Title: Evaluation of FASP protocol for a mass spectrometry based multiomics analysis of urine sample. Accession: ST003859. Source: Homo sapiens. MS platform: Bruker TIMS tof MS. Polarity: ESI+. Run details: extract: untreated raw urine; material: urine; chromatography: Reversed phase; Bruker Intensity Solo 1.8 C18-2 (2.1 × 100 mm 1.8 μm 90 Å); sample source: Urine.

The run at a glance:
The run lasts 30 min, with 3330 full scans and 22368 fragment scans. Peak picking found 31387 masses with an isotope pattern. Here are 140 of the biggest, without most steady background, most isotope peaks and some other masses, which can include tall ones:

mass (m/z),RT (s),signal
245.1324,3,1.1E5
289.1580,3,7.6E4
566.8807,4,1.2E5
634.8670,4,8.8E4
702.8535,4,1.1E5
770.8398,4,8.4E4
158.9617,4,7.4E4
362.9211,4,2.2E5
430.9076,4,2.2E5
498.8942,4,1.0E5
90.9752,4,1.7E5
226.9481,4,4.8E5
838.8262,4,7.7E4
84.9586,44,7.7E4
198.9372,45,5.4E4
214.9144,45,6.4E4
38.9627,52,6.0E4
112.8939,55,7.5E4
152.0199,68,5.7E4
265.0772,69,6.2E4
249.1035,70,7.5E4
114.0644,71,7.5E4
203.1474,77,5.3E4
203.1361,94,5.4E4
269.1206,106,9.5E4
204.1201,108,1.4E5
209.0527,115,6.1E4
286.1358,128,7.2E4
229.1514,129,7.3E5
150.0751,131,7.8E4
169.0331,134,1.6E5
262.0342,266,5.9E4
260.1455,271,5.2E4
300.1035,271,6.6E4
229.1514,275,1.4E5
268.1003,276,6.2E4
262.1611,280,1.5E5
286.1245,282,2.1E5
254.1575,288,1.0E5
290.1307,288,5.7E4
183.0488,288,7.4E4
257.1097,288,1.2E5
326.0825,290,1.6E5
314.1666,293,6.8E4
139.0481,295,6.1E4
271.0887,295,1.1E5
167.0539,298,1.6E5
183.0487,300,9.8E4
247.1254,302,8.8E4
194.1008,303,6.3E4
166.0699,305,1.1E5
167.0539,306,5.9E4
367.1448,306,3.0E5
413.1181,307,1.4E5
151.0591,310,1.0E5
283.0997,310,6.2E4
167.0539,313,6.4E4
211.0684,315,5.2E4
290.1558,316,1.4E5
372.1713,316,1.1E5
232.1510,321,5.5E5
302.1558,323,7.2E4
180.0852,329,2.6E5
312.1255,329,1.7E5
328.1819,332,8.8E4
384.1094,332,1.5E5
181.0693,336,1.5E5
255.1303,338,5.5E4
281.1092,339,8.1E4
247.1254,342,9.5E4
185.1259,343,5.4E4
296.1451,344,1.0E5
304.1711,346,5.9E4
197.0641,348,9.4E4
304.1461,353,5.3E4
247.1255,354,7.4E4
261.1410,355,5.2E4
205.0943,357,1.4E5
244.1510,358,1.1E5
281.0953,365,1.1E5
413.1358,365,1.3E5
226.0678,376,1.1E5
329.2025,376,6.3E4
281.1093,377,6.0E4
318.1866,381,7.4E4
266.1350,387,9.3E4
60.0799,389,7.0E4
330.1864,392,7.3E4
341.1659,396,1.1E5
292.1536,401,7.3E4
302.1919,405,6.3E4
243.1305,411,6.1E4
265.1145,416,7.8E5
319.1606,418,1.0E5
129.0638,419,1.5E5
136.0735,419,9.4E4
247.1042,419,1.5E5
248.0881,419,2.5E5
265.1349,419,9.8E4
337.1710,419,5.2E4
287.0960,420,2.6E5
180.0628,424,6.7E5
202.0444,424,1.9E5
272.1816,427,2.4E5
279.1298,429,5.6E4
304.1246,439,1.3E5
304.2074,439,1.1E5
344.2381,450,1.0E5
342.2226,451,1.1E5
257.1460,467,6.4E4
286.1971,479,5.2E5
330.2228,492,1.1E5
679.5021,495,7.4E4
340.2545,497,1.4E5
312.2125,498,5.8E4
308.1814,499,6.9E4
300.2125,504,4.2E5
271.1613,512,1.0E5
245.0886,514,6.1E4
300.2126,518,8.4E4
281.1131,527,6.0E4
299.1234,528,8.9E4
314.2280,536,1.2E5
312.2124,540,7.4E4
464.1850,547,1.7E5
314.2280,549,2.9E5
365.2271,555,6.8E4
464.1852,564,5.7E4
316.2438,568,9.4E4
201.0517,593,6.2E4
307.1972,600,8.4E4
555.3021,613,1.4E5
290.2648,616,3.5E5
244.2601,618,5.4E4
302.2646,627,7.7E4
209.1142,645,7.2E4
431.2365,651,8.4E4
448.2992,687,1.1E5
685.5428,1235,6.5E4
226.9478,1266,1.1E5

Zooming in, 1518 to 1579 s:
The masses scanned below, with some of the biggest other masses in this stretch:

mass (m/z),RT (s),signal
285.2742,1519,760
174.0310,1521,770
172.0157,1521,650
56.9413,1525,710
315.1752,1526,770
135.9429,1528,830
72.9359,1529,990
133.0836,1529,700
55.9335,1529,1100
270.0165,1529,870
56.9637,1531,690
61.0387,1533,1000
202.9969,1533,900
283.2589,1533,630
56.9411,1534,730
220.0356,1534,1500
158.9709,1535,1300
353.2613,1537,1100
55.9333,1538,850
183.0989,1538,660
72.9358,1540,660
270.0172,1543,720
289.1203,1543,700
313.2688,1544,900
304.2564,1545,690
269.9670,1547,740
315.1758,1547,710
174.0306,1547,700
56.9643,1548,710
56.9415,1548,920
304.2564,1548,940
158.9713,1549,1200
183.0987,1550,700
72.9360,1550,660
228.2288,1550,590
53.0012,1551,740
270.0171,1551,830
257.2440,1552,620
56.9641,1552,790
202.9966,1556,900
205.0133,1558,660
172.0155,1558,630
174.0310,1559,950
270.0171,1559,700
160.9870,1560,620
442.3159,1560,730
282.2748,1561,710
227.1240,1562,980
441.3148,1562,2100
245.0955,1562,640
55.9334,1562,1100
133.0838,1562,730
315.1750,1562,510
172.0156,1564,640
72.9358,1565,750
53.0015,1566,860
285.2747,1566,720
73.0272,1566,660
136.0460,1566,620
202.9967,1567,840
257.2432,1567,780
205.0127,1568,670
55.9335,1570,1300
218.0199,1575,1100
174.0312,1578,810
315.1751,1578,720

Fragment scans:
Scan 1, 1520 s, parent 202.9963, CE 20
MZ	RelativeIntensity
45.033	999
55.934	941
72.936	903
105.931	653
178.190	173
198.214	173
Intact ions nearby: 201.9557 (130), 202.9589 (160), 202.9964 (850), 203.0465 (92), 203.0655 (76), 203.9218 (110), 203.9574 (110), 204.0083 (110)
Reads as inorganic or metal-containing ion. (p = 0.80)

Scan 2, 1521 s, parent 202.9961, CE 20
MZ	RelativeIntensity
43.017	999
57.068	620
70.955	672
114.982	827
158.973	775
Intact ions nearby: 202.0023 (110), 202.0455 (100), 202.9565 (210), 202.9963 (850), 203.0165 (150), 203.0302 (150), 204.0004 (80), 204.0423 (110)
Reads as inorganic or metal-containing ion. A better scan would help confirm this. (p = 0.78)

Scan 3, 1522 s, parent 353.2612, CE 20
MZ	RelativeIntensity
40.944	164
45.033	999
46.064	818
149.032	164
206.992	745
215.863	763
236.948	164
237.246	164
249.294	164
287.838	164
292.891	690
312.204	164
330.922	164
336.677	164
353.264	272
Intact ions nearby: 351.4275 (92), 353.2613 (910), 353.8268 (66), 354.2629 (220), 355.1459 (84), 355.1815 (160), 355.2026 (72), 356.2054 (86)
Small ions: 46.064 C2H8N+, 45.033 C2H5O+.

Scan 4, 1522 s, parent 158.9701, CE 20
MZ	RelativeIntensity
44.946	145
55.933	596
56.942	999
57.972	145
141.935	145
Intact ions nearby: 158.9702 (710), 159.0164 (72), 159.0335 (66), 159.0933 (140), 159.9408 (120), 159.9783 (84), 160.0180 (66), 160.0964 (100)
Reads as inorganic or metal-containing ion. (p = 0.65)

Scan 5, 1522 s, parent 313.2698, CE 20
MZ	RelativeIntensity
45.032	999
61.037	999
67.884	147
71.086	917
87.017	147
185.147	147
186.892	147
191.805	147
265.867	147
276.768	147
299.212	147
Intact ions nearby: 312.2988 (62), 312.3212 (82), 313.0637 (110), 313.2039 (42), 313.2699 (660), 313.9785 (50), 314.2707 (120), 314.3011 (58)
Best ion formula, uncertain: C19H37O3+. A better scan would help confirm this.

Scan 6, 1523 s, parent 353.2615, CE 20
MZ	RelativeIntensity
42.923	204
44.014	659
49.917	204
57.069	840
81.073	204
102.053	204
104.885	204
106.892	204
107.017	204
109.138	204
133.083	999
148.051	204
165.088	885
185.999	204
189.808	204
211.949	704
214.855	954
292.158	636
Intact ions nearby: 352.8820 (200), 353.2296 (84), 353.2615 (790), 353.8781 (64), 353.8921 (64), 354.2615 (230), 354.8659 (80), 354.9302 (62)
Small ions: 102.053 C4H8NO2+, 57.069 C4H9+.

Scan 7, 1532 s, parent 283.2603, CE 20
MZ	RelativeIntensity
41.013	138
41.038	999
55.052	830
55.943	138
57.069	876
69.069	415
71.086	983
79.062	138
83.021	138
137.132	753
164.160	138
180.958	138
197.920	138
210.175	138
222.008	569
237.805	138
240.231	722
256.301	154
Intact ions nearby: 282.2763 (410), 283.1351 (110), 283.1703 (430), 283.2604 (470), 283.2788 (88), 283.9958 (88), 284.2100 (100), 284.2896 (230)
Best ion formula, uncertain: C18H35O2+. (p = 0.79) The spectrum may be mixed.
Assigned peaks: 137.132 = C10H17+; 71.086 = C5H11+; 69.069 = C5H9+; 57.069 = C4H9+; 41.038 = C3H5+

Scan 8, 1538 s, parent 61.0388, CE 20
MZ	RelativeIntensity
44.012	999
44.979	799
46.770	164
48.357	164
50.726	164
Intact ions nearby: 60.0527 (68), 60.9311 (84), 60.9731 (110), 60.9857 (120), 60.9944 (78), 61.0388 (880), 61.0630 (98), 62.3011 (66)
Composition CH5N2O+; not identified further. Some main peaks are unassigned, so the spectrum may be mixed.

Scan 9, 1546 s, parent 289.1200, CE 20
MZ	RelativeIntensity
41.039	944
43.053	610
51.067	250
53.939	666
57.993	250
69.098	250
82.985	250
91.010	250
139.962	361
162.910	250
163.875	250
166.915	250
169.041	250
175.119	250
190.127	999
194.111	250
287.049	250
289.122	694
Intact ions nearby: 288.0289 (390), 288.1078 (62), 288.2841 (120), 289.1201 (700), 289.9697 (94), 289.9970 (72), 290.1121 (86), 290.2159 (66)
Small ions: 43.053 C3H7+, 41.039 C3H5+.

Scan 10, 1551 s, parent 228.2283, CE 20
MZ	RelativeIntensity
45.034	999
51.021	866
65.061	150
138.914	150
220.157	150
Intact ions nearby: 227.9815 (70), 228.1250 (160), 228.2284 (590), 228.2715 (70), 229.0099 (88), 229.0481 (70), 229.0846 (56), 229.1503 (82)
Ranked ion formulas (unconfirmed): C14H30NO+, score 0.21.

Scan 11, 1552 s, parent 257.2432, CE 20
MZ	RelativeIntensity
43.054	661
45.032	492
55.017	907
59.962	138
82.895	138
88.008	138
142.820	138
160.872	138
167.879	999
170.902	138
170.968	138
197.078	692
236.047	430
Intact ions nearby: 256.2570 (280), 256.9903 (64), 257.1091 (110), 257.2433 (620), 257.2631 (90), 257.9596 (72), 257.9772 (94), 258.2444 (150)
Best ion formula, uncertain: C16H33O2+. A better scan would help confirm this. Some main peaks are unassigned, so the spectrum may be mixed.

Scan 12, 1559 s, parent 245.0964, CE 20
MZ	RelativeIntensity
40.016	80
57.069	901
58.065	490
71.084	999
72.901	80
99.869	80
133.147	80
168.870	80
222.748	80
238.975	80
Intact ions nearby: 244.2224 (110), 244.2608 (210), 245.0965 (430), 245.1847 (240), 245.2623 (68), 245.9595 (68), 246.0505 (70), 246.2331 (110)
Small ions: 71.084 C5H11+, 58.065 C3H8N+, 57.069 C4H9+, 40.016 C2H2N+. The spectrum may be mixed.

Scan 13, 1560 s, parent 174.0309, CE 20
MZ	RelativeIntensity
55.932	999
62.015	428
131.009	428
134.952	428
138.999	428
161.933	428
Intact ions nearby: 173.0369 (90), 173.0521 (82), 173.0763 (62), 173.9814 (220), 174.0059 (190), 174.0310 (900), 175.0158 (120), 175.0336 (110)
Reads as inorganic or metal-containing ion. A better scan would help confirm this. (p = 0.78)

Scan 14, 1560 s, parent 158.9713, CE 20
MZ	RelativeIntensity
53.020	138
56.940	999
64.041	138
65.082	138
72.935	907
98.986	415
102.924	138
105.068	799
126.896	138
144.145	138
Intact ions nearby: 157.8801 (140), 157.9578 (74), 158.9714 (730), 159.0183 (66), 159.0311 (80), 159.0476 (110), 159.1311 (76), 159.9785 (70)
Reads as inorganic or metal-containing ion. A better scan would help confirm this. (p = 0.78)

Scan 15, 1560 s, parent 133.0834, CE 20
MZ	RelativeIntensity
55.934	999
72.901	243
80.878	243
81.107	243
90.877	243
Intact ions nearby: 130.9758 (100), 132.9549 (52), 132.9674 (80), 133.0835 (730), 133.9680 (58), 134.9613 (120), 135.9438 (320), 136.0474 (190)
Best ion formula, uncertain: C6H13O3+. A better scan would help confirm this. Some main peaks are unassigned, so the spectrum may be mixed.

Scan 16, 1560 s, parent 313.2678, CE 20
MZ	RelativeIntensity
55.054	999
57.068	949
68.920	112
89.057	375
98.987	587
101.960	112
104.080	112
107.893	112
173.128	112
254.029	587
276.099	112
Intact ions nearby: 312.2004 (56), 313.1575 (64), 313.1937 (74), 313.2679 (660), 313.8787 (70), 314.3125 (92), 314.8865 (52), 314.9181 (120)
Best ion formula, uncertain: C19H37O3+. A better scan would help confirm this. Some main peaks are unassigned, so the spectrum may be mixed.

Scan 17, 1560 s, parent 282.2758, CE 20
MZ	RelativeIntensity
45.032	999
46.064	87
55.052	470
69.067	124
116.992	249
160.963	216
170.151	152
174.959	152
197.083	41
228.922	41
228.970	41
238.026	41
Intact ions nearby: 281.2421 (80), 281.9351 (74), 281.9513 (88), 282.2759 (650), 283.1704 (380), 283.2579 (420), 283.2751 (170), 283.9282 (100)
Best ion formula, uncertain: C18H36NO+. A better scan would help confirm this. Some main peaks are unassigned, so the spectrum may be mixed.

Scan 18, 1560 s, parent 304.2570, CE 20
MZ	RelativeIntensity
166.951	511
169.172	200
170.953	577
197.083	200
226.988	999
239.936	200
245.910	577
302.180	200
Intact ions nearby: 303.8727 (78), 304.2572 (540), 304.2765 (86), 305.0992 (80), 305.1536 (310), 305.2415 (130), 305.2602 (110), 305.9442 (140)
Best ion formula, uncertain: C18H35NNaO+. Another ion of the same compound would help confirm this. Some main peaks are unassigned, so the spectrum may be mixed.

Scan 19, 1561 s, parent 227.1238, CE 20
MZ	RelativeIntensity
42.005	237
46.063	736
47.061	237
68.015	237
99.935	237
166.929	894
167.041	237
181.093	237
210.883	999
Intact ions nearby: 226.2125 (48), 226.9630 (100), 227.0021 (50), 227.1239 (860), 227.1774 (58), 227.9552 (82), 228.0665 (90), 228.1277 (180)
Best ion formula, uncertain: C12H19O4+. A better scan would help confirm this. Some main peaks are unassigned, so the spectrum may be mixed.

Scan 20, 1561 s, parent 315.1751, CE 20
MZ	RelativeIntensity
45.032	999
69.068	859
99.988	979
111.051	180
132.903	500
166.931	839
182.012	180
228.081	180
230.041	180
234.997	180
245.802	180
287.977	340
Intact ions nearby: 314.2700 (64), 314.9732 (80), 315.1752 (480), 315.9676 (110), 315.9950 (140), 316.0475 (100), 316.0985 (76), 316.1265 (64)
Small ions: 69.068 C5H9+, 45.032 C2H5O+.

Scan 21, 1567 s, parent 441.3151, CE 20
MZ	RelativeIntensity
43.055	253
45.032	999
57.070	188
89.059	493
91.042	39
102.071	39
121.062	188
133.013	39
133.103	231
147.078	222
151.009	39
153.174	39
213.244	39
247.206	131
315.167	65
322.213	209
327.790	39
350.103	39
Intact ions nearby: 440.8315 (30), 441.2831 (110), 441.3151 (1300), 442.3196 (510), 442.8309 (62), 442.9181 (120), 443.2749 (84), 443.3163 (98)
Small ions: 89.059 C4H9O2+, 57.070 C4H9+, 45.032 C2H5O+, 43.055 C3H7+. Possible markers: 89.059 (polyethylene glycol unit). Ranked ion formulas (unconfirmed): C25H45O6+, score 0.18.

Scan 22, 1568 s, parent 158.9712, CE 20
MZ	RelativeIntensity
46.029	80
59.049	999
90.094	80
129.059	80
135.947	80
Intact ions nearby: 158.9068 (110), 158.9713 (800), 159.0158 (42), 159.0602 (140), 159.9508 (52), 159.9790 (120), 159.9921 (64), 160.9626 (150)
Reads as inorganic or metal-containing ion. A better scan would help confirm this. (p = 0.78)

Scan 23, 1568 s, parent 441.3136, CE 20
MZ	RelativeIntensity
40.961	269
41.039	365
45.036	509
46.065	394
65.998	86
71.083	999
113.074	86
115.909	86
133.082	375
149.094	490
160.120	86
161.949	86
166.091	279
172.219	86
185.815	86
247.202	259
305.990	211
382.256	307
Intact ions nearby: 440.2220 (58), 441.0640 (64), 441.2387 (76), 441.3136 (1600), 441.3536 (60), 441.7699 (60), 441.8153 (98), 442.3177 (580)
Small ions: 71.083 C5H11+, 46.065 C2H8N+, 41.039 C3H5+.

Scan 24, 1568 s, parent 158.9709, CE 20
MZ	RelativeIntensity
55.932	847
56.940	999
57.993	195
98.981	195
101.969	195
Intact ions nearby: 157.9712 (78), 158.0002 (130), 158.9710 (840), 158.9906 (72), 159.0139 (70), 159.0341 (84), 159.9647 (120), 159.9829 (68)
Reads as inorganic or metal-containing ion. (p = 0.65)

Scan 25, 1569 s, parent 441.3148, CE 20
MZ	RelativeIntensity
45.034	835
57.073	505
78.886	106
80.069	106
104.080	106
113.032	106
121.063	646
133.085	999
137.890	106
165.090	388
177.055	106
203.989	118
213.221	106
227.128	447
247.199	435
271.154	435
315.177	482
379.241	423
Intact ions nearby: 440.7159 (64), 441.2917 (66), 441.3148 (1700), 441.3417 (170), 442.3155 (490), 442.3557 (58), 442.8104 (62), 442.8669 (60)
Small ions: 113.032 C4H5N2O2+, 104.080 C3H10N3O+, 45.034 C2H5O+.

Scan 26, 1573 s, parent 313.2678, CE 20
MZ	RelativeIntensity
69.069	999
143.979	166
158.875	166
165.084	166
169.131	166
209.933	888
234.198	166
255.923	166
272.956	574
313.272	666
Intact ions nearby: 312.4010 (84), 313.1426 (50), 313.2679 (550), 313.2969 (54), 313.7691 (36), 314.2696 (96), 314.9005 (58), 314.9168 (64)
Best ion formula, uncertain: C19H37O3+. A better scan would help confirm this. Some main peaks are unassigned, so the spectrum may be mixed.

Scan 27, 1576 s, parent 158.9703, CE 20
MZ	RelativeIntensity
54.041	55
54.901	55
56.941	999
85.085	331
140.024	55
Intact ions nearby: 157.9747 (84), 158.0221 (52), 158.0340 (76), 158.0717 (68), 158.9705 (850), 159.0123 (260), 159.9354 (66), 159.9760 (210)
Reads as inorganic or metal-containing ion. A better scan would help confirm this. (p = 0.78)

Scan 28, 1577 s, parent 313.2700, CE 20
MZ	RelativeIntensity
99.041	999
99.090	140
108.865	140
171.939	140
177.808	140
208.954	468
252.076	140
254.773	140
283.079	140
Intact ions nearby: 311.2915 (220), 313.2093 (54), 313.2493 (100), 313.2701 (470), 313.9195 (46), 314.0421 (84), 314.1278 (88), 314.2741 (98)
Composition C19H37O3+; not identified further. A better scan would help confirm this. Some main peaks are unassigned, so the spectrum may be mixed.

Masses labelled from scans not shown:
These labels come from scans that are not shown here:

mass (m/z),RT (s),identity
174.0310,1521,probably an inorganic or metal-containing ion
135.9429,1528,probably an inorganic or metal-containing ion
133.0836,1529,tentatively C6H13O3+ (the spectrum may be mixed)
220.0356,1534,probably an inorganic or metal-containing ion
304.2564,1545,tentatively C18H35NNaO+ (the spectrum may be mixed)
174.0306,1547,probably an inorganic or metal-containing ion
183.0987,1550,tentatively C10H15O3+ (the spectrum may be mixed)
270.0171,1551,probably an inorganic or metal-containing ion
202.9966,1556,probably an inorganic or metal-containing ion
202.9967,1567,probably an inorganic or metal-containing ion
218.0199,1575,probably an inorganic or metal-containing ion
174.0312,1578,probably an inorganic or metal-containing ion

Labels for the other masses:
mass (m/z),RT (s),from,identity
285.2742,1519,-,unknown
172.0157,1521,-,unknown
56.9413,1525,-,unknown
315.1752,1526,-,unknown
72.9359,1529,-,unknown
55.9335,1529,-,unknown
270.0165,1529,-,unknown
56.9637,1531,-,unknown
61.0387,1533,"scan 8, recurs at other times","probably CH5N2O+ (the spectrum may be mixed) (perhaps background, or a peak's tail)"
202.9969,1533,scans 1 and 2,probably an inorganic or metal-containing ion
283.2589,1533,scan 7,tentatively C18H35O2+ (the spectrum may be mixed)
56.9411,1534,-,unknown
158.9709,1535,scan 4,probably an inorganic or metal-containing ion
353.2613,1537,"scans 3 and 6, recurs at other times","unknown (perhaps background, or a peak's tail)"
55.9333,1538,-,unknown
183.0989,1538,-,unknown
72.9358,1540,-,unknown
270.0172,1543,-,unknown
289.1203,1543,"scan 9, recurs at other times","unknown (perhaps background, or a peak's tail)"
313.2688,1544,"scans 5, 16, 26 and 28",tentatively C19H37O3+
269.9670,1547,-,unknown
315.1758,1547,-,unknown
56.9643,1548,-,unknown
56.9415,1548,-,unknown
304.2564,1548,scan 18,tentatively C18H35NNaO+ (the spectrum may be mixed)
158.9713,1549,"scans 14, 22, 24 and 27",probably an inorganic or metal-containing ion
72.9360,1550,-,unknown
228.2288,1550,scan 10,unknown
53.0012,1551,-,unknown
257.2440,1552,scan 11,tentatively C16H33O2+ (the spectrum may be mixed)
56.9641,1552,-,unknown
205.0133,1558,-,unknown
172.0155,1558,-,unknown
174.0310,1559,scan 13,probably an inorganic or metal-containing ion
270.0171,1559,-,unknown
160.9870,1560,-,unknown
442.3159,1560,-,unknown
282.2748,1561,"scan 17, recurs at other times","tentatively C18H36NO+ (the spectrum may be mixed) (perhaps background, or a peak's tail)"
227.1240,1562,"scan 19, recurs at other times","tentatively C12H19O4+ (the spectrum may be mixed) (perhaps background, or a peak's tail)"
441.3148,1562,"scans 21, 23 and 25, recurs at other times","unknown (perhaps background, or a peak's tail)"
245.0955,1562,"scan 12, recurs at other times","unknown (perhaps background, or a peak's tail)"
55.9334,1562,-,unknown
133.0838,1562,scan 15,tentatively C6H13O3+ (the spectrum may be mixed)
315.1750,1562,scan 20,unknown
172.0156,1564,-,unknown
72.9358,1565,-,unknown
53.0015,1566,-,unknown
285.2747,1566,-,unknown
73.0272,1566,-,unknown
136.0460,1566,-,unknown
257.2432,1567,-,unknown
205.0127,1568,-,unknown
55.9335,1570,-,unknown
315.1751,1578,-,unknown